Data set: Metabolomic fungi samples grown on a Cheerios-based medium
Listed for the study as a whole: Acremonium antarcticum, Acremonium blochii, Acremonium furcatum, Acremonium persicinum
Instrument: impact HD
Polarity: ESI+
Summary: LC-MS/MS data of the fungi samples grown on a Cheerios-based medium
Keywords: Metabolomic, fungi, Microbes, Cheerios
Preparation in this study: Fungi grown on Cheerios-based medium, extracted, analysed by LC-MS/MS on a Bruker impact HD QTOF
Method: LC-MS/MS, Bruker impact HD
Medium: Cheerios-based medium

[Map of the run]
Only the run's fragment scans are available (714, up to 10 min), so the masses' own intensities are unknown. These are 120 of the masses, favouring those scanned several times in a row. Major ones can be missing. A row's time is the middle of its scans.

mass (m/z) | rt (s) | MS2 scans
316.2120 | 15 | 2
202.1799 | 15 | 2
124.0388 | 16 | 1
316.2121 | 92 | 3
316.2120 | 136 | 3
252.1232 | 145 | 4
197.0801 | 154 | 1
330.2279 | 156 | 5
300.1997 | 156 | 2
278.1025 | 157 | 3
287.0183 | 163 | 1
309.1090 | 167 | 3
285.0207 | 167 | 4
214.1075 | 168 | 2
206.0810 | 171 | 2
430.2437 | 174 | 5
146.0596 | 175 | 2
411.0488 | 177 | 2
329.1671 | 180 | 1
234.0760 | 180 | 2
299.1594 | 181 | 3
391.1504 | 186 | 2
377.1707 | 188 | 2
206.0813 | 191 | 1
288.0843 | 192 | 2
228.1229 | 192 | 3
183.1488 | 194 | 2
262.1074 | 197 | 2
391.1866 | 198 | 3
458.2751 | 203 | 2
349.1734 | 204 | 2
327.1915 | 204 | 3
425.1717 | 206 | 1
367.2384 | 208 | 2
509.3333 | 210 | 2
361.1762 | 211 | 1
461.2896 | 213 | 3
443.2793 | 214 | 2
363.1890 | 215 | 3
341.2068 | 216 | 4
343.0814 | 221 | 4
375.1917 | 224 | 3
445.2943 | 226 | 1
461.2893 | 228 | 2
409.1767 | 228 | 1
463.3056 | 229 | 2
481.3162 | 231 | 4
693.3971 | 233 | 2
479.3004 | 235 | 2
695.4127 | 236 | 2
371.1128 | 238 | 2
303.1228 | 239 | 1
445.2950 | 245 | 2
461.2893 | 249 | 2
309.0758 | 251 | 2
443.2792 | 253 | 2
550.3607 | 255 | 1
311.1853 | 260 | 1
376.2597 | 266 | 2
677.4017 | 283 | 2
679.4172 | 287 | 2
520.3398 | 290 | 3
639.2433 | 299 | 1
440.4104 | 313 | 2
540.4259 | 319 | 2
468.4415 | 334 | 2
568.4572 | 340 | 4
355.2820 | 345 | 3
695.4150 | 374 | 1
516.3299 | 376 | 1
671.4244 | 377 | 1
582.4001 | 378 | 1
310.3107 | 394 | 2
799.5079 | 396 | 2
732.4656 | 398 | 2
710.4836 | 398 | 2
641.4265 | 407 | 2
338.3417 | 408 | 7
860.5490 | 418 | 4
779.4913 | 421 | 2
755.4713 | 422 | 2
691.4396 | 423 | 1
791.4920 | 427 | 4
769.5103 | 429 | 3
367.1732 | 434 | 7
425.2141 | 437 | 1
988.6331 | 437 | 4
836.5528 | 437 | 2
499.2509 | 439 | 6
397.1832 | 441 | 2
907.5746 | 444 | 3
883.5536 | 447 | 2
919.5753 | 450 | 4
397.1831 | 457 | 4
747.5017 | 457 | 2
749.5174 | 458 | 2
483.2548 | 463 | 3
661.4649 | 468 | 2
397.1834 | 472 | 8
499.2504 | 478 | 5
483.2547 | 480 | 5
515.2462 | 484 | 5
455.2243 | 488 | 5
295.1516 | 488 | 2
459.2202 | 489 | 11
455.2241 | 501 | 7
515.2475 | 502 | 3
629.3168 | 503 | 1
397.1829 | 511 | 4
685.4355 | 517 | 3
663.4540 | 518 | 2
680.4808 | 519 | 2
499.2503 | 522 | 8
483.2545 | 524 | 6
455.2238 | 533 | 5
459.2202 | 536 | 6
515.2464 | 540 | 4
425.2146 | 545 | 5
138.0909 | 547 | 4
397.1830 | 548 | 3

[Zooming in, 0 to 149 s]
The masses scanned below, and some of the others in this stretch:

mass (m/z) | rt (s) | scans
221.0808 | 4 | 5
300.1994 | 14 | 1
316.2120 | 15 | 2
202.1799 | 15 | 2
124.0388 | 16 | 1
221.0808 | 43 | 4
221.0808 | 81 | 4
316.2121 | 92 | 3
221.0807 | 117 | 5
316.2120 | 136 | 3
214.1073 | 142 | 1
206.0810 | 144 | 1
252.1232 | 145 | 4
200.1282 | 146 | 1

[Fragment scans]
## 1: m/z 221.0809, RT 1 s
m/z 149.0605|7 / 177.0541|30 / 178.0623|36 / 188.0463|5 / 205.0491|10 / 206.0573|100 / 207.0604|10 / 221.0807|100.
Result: C12H12O4, [M+H]+: Eugenitin or an isomer (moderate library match). COc1cc2oc(C)cc(=O)c2c(O)c1C.
Assigned peaks:
177.0541 = C10H9O3+ loss of C2H4O
178.0623 = C10H10O3+•
205.0491 = C11H9O4+ loss of CH4
206.0573 = C11H10O4+•
221.0807 = precursor

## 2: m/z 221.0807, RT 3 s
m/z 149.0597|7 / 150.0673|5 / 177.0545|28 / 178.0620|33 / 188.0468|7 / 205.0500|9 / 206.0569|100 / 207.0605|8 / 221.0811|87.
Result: [M+H]+ of C12H12O4. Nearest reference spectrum Eugenitin, COc1cc2oc(C)cc(=O)c2c(O)c1C; the fit is partial, so an isomer is as likely.
Assigned peaks:
149.0597 = C9H9O2+ loss of C3H4O2
177.0545 = C10H9O3+ loss of C2H4O
178.0620 = C10H10O3+•
205.0500 = C11H9O4+ loss of CH4
206.0569 = C11H10O4+•
221.0811 = precursor

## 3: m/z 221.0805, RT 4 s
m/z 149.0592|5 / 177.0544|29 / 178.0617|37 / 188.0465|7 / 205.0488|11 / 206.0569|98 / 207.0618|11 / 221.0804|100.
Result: Tentative: Eugenitin (C12H12O4, [M+H]+), COc1cc2oc(C)cc(=O)c2c(O)c1C, or a close isomer.
Assigned peaks:
149.0592 = C9H9O2+ loss of C3H4O2
177.0544 = C10H9O3+ loss of C2H4O
178.0617 = C10H10O3+•
205.0488 = C11H9O4+ loss of CH4
206.0569 = C11H10O4+•
221.0804 = precursor

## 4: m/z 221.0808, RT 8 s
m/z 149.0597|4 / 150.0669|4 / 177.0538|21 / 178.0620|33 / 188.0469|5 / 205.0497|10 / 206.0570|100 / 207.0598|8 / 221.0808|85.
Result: Tentative: Eugenitin (C12H12O4, [M+H]+), COc1cc2oc(C)cc(=O)c2c(O)c1C, or a close isomer.
Assigned peaks:
149.0597 = C9H9O2+ loss of C3H4O2
177.0538 = C10H9O3+ loss of C2H4O
178.0620 = C10H10O3+•
205.0497 = C11H9O4+ loss of CH4
206.0570 = C11H10O4+•
221.0808 = precursor

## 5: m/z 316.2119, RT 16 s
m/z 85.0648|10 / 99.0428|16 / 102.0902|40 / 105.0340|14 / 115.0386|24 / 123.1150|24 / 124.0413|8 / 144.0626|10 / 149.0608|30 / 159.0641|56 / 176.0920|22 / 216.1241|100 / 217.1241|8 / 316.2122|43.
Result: Likely formula C16H29NO5 ([M+H]+, ion C16H30NO5+). This scan alone may not settle the call. Confidence 0.76.
Ranked candidates for C16H29NO5 [M+H]+:
C=C(CC(=O)OC)OOCCN1C(C)(C)CC(O)CC1(C)C, p=0.15
COC(=O)CCC(=O)OCCN1C(C)(C)CC(O)CC1(C)C, p=0.14
other, p=0.71
Assigned peaks:
85.0648 = C5H9O+
99.0428 = C5H7O2+
102.0902 = C5H12NO+
105.0340 = C7H5O+
115.0386 = C5H7O3+
159.0641 = C7H11O4+
176.0920 = C7H14NO4+
316.2122 = precursor

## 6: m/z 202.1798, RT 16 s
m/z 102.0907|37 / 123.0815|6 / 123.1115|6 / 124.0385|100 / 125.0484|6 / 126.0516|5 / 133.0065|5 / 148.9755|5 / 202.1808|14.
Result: Ion formula probably C11H24NO2+. This scan alone may not settle the call. Much of the strong signal is not assigned to this ion.

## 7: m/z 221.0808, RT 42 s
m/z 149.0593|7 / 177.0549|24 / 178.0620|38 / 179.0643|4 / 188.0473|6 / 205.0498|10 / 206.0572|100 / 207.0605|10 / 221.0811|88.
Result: Tentative: Eugenitin (C12H12O4, [M+H]+), COc1cc2oc(C)cc(=O)c2c(O)c1C, or a close isomer.
Assigned peaks:
149.0593 = C9H9O2+ loss of C3H4O2
177.0549 = C10H9O3+ loss of C2H4O
178.0620 = C10H10O3+•
205.0498 = C11H9O4+ loss of CH4
206.0572 = C11H10O4+•
221.0811 = precursor

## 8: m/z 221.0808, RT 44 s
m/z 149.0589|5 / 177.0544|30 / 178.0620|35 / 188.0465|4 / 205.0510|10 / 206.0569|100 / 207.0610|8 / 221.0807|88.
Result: Tentative: Eugenitin (C12H12O4, [M+H]+), COc1cc2oc(C)cc(=O)c2c(O)c1C, or a close isomer.
Assigned peaks:
149.0589 = C9H9O2+ loss of C3H4O2
177.0544 = C10H9O3+ loss of C2H4O
178.0620 = C10H10O3+•
206.0569 = C11H10O4+•
221.0807 = precursor

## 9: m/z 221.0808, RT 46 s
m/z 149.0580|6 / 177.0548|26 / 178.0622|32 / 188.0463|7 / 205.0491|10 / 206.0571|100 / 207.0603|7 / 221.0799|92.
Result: Formula C12H12O4, ion [M+H]+. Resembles Eugenitin (COc1cc2oc(C)cc(=O)c2c(O)c1C) but not peak for peak; possibly an isomer.
Assigned peaks:
177.0548 = C10H9O3+ loss of C2H4O
178.0622 = C10H10O3+•
205.0491 = C11H9O4+ loss of CH4
206.0571 = C11H10O4+•
221.0799 = precursor

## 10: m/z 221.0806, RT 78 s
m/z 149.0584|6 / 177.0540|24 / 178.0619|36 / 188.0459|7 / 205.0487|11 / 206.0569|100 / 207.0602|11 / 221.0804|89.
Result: [M+H]+ of C12H12O4. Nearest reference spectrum Eugenitin, O=c1cc(C)oc2cc(OC)c(C)c(O)c12; the fit is partial, so an isomer is as likely.
Assigned peaks:
149.0584 = C9H9O2+ loss of C3H4O2
177.0540 = C10H9O3+ loss of C2H4O
178.0619 = C10H10O3+•
205.0487 = C11H9O4+ loss of CH4
206.0569 = C11H10O4+•
221.0804 = precursor

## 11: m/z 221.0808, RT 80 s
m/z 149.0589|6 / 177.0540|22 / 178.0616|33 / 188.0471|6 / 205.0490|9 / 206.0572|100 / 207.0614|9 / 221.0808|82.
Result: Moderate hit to Eugenitin, COc1cc2oc(C)cc(=O)c2c(O)c1C; C12H12O4 as [M+H]+. The formula is firmer than the structure.
Assigned peaks:
149.0589 = C9H9O2+ loss of C3H4O2
177.0540 = C10H9O3+ loss of C2H4O
178.0616 = C10H10O3+•
205.0490 = C11H9O4+ loss of CH4
206.0572 = C11H10O4+•
221.0808 = precursor

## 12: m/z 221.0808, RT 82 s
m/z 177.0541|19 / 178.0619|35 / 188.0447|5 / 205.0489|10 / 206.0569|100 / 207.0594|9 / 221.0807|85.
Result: Tentative: Eugenitin (C12H12O4, [M+H]+), COc1cc2oc(C)cc(=O)c2c(O)c1C, or a close isomer.
Assigned peaks:
177.0541 = C10H9O3+ loss of C2H4O
178.0619 = C10H10O3+•
205.0489 = C11H9O4+ loss of CH4
206.0569 = C11H10O4+•
221.0807 = precursor

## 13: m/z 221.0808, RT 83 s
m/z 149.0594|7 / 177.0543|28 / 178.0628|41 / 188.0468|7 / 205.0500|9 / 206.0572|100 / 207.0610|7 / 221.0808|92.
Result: [M+H]+ of C12H12O4; probably Eugenitin, COc1cc2oc(C)cc(=O)c2c(O)c1C or a near isomer. Confidence 0.78.
Ranked candidates for C12H12O4 [M+H]+:
Eugenitin, COc1cc2oc(C)cc(=O)c2c(O)c1C, p=0.31
2,6-dimethyl-5-methoxyl-7-hydroxylchromone, COc1c(C)c(O)cc2oc(C)cc(=O)c12, p=0.06
Isoeugenitin, COc1cc(O)c2c(=O)cc(C)oc2c1C, p=0.04
other, p=0.59
Assigned peaks:
149.0594 = C9H9O2+ loss of C3H4O2
177.0543 = C10H9O3+ loss of C2H4O
178.0628 = C10H10O3+•
205.0500 = C11H9O4+ loss of CH4
206.0572 = C11H10O4+•
221.0808 = precursor

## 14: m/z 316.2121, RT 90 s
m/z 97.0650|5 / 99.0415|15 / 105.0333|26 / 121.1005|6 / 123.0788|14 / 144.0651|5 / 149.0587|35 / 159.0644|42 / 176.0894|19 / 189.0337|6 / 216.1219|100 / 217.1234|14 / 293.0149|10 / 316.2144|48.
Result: [M+H]+ of C16H29NO5; a weak lead is COC(=O)CCC(=O)OCCN1C(C)(C)CC(O)CC1(C)C or something close to it. Confidence 0.52.
Ranked candidates for C16H29NO5 [M+H]+:
COC(=O)CCC(=O)OCCN1C(C)(C)CC(O)CC1(C)C, p=0.41
C=C(CC(=O)OC)OOCCN1C(C)(C)CC(O)CC1(C)C, p=0.07
COC(=O)CCC(=O)OCCN1C(C)(C)CCC(O)C1(C)C, p=0.05
other, p=0.47
Assigned peaks:
97.0650 = C6H9O+
105.0333 = C7H5O+
121.1005 = C9H13+
144.0651 = C6H10NO3+
149.0587 = C9H9O2+
159.0644 = C7H11O4+
216.1219 = C10H18NO4+
316.2144 = precursor

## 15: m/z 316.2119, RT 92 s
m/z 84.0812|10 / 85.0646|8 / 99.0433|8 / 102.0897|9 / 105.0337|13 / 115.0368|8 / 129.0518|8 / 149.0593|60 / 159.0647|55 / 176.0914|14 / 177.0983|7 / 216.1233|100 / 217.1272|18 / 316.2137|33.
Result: [M+H]+ of C16H29NO5; a weak lead is COC(=O)CCC(=O)OCCN1C(C)(C)CC(O)CC1(C)C or something close to it. Confidence 0.52.
Ranked candidates for C16H29NO5 [M+H]+:
COC(=O)CCC(=O)OCCN1C(C)(C)CC(O)CC1(C)C, p=0.41
C=C(CC(=O)OC)OOCCN1C(C)(C)CC(O)CC1(C)C, p=0.07
COC(=O)CCC(=O)OCCN1C(C)(C)CCC(O)C1(C)C, p=0.05
other, p=0.47
Assigned peaks:
84.0812 = C5H10N+
85.0646 = C5H9O+
99.0433 = C5H7O2+
105.0337 = C7H5O+
149.0593 = C9H9O2+
159.0647 = C7H11O4+
176.0914 = C7H14NO4+
216.1233 = C10H18NO4+
316.2137 = precursor

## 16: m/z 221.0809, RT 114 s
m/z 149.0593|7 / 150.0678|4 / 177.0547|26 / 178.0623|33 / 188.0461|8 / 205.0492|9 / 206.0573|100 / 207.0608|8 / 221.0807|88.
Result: [M+H]+ of C12H12O4. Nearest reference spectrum Eugenitin, COc1cc2oc(C)cc(=O)c2c(O)c1C; the fit is partial, so an isomer is as likely.
Assigned peaks:
149.0593 = C9H9O2+ loss of C3H4O2
177.0547 = C10H9O3+ loss of C2H4O
178.0623 = C10H10O3+•
205.0492 = C11H9O4+ loss of CH4
206.0573 = C11H10O4+•
221.0807 = precursor

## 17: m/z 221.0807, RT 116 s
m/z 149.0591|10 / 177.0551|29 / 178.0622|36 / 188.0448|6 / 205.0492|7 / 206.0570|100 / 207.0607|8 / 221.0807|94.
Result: [M+H]+ of C12H12O4; probably Eugenitin, COc1cc2oc(C)cc(=O)c2c(O)c1C or a near isomer. Confidence 0.78. Class: Benzopyrans.
Ranked candidates for C12H12O4 [M+H]+:
Eugenitin, COc1cc2oc(C)cc(=O)c2c(O)c1C, p=0.31
2,6-dimethyl-5-methoxyl-7-hydroxylchromone, COc1c(C)c(O)cc2oc(C)cc(=O)c12, p=0.06
Isoeugenitin, COc1cc(O)c2c(=O)cc(C)oc2c1C, p=0.04
other, p=0.59
Assigned peaks:
149.0591 = C9H9O2+ loss of C3H4O2
177.0551 = C10H9O3+ loss of C2H4O
178.0622 = C10H10O3+•
205.0492 = C11H9O4+ loss of CH4
206.0570 = C11H10O4+•
221.0807 = precursor

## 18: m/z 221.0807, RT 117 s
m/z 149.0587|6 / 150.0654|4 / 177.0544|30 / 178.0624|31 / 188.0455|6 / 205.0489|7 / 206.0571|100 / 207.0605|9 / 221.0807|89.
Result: [M+H]+ of C12H12O4. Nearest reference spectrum Eugenitin, o1c(C)cc(=O)c2c(O)c(C)c(OC)cc12; the fit is partial, so an isomer is as likely.
Assigned peaks:
149.0587 = C9H9O2+ loss of C3H4O2
177.0544 = C10H9O3+ loss of C2H4O
178.0624 = C10H10O3+•
205.0489 = C11H9O4+ loss of CH4
206.0571 = C11H10O4+•
221.0807 = precursor

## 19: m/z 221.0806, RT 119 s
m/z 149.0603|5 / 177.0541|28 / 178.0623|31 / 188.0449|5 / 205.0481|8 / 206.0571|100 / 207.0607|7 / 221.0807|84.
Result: Formula C12H12O4, ion [M+H]+. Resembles Eugenitin (COc1cc2oc(C)cc(=O)c2c(O)c1C) but not peak for peak; possibly an isomer.
Assigned peaks:
149.0603 = C9H9O2+ loss of C3H4O2
177.0541 = C10H9O3+ loss of C2H4O
178.0623 = C10H10O3+•
205.0481 = C11H9O4+ loss of CH4
206.0571 = C11H10O4+•
221.0807 = precursor

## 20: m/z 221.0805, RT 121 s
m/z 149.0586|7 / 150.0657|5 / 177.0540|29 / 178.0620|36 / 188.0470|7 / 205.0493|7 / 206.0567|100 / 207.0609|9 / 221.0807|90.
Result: Formula C12H12O4, ion [M+H]+. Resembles Eugenitin (COc1cc2oc(C)cc(=O)c2c(O)c1C) but not peak for peak; possibly an isomer.
Assigned peaks:
149.0586 = C9H9O2+ loss of C3H4O2
177.0540 = C10H9O3+ loss of C2H4O
178.0620 = C10H10O3+•
205.0493 = C11H9O4+ loss of CH4
206.0567 = C11H10O4+•
221.0807 = precursor

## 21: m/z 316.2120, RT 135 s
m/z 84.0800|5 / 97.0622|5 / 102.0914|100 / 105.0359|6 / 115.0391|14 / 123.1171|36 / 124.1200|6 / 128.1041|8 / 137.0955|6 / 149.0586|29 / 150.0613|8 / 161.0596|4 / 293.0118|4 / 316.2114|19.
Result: Likely formula C16H29NO5 ([M+H]+, ion C16H30NO5+). Confidence 0.88.
Ranked candidates for C16H29NO5 [M+H]+:
COC(=O)CCC(=O)OCCN1C(C)(C)CC(O)CC1(C)C, p=0.21
COC(=O)CCC(=O)OC1CC(C)(C)N(CCO)C(C)(C)C1 (in silico), p=0.06
other, p=0.73
Assigned peaks:
84.0800 = C5H10N+
102.0914 = C5H12NO+
115.0391 = C5H7O3+
123.1171 = C9H15+
137.0955 = C9H13O+
149.0586 = C9H9O2+
161.0596 = C10H9O2+
316.2114 = precursor

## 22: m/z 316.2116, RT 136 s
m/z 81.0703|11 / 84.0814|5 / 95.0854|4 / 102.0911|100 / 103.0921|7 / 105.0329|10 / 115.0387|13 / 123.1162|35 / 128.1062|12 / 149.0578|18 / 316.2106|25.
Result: Likely formula C16H29NO5 ([M+H]+, ion C16H30NO5+). Confidence 0.89.
Ranked candidates for C16H29NO5 [M+H]+:
COC(=O)CCC(=O)OCCN1C(C)(C)CC(O)CC1(C)C, p=0.11
CC1(C)CC(OC(=O)CCCC(=O)O)CC(C)(C)N1CCO (in silico), p=0.03
COC(=O)CCC(=O)OC1CC(C)(C)N(CCO)C(C)(C)C1 (in silico), p=0.03
other, p=0.83
Assigned peaks:
81.0703 = C6H9+
84.0814 = C5H10N+
95.0854 = C7H11+
102.0911 = C5H12NO+
105.0329 = C7H5O+
115.0387 = C5H7O3+
123.1162 = C9H15+
128.1062 = C7H14NO+
316.2106 = precursor

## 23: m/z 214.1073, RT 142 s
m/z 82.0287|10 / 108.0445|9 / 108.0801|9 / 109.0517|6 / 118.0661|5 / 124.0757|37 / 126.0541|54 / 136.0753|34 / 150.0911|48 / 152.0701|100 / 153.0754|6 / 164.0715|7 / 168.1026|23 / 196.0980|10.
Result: Likely formula C10H15NO4 ([M+H]+, ion C10H16NO4+). Confidence 0.96.
Assigned peaks:
82.0287 = C4H4NO+
108.0445 = C6H6NO+
108.0801 = C7H10N+
124.0757 = C7H10NO+ loss of C3H6O3
126.0541 = C6H8NO2+ loss of C4H8O2
136.0753 = C8H10NO+ loss of C2H6O3
150.0911 = C9H12NO+ loss of CH2O2 + H2O
152.0701 = C8H10NO2+ loss of C2H6O2

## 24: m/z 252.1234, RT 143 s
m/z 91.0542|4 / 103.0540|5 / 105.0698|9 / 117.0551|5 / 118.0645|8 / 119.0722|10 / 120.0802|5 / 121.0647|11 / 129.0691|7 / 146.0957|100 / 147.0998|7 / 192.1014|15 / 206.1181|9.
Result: Likely formula C13H17NO4 ([M+H]+, ion C13H18NO4+). Confidence 1.00.
Ranked candidates for C13H17NO4 [M+H]+:
1-methyl hydrogen 3-phenyl-2(s),2'(s)-iminodipropionate, COC(=O)C(Cc1ccccc1)NC(C)C(=O)O, p=0.24
other, p=0.76
Assigned peaks:
91.0542 = C7H7+
103.0540 = C8H7+
105.0698 = C8H9+
117.0551 = C5H9O3+
118.0645 = C8H8N+
119.0722 = C8H9N+•
120.0802 = C8H10N+
121.0647 = C8H9O+
129.0691 = C10H9+
146.0957 = C10H12N+
192.1014 = C11H14NO2+ loss of C2H4O2

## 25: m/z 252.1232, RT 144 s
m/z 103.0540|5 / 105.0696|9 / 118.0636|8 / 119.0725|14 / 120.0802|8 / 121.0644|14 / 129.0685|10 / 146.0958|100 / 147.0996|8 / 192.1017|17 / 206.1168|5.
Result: Likely formula C13H17NO4 ([M+H]+, ion C13H18NO4+). Confidence 1.00. Class: Carboxylic acids and derivatives.
Ranked candidates for C13H17NO4 [M+H]+:
1-methyl hydrogen 3-phenyl-2(s),2'(s)-iminodipropionate, COC(=O)C(Cc1ccccc1)NC(C)C(=O)O, p=0.24
other, p=0.76
Assigned peaks:
103.0540 = C8H7+
105.0696 = C8H9+
119.0725 = C8H9N+•
120.0802 = C8H10N+
121.0644 = C8H9O+
146.0958 = C10H12N+
192.1017 = C11H14NO2+ loss of C2H4O2
206.1168 = C12H16NO2+ loss of CH2O2

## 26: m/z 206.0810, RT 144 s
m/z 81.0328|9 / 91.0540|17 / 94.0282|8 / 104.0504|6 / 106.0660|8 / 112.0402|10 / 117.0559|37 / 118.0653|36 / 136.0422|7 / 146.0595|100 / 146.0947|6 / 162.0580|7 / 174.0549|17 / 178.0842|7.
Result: Likely formula C11H11NO3 ([M+H]+, ion C11H12NO3+). Confidence 0.81.
Assigned peaks:
81.0328 = C5H5O+
91.0540 = C7H7+
94.0282 = C5H4NO+
118.0653 = C8H8N+ loss of C3H4O3
146.0595 = C9H8NO+ loss of C2H4O2
174.0549 = C10H8NO2+ loss of CH4O

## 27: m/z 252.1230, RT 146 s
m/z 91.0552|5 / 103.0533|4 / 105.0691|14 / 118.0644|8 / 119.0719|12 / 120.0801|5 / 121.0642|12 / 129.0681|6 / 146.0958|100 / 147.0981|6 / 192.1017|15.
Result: Likely formula C13H17NO4 ([M+H]+, ion C13H18NO4+). Confidence 1.00.
Ranked candidates for C13H17NO4 [M+H]+:
1-methyl hydrogen 3-phenyl-2(s),2'(s)-iminodipropionate, COC(=O)C(Cc1ccccc1)NC(C)C(=O)O, p=0.24
other, p=0.76
Assigned peaks:
103.0533 = C8H7+
105.0691 = C8H9+
118.0644 = C8H8N+
119.0719 = C8H9N+•
120.0801 = C8H10N+
121.0642 = C8H9O+
146.0958 = C10H12N+
192.1017 = C11H14NO2+ loss of C2H4O2

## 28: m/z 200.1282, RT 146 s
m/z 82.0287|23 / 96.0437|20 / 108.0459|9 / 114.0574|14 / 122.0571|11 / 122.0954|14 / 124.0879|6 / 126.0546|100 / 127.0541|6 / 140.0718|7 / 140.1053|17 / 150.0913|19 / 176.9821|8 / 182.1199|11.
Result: Likely formula C10H17NO3 ([M+H]+, ion C10H18NO3+). Confidence 0.86.
Assigned peaks:
82.0287 = C4H4NO+
96.0437 = C5H6NO+
122.0954 = C8H12N+ loss of C2H6O3
126.0546 = C6H8NO2+ loss of C4H10O
150.0913 = C9H12NO+

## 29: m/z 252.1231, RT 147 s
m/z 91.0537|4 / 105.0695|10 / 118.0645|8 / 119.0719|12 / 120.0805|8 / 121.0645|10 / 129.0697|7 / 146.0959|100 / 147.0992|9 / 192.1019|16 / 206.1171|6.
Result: Likely formula C13H17NO4 ([M+H]+, ion C13H18NO4+). Confidence 1.00.
Ranked candidates for C13H17NO4 [M+H]+:
1-methyl hydrogen 3-phenyl-2(s),2'(s)-iminodipropionate, COC(=O)C(Cc1ccccc1)NC(C)C(=O)O, p=0.24
other, p=0.76
Assigned peaks:
91.0537 = C7H7+
105.0695 = C8H9+
118.0645 = C8H8N+
119.0719 = C8H9N+•
120.0805 = C8H10N+
121.0645 = C8H9O+
129.0697 = C10H9+
146.0959 = C10H12N+
192.1019 = C11H14NO2+ loss of C2H4O2
206.1171 = C12H16NO2+ loss of CH2O2

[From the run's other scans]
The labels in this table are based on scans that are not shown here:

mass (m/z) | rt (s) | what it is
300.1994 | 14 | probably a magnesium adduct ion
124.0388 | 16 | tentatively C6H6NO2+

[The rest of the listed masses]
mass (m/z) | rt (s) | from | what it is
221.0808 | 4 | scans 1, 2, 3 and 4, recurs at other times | tentatively Eugenitin or an isomer, C12H12O4 [M+H]+ (perhaps background, or a peak's tail)
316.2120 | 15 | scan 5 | probably C16H29NO5 [M+H]+
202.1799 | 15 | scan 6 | tentatively C11H24NO2+ (the spectrum may be mixed)
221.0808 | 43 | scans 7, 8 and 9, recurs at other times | tentatively Eugenitin or an isomer, C12H12O4 [M+H]+ (perhaps background, or a peak's tail)
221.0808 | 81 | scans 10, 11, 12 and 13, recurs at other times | likely Eugenitin or an isomer, C12H12O4 [M+H]+ (perhaps background, or a peak's tail)
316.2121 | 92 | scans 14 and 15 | tentatively COC(=O)CCC(=O)OCCN1C(C)(C)CC(O)CC1(C)C or an isomer, C16H29NO5 [M+H]+, usually a lab contaminant
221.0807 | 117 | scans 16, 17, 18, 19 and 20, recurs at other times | likely Eugenitin or an isomer, C12H12O4 [M+H]+ (perhaps background, or a peak's tail)
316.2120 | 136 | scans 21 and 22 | probably C16H29NO5 [M+H]+
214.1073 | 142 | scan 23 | probably C10H15NO4 [M+H]+
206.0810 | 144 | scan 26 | probably C11H11NO3 [M+H]+
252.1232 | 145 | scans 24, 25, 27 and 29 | probably C13H17NO4 [M+H]+
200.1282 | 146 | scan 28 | probably C10H17NO3 [M+H]+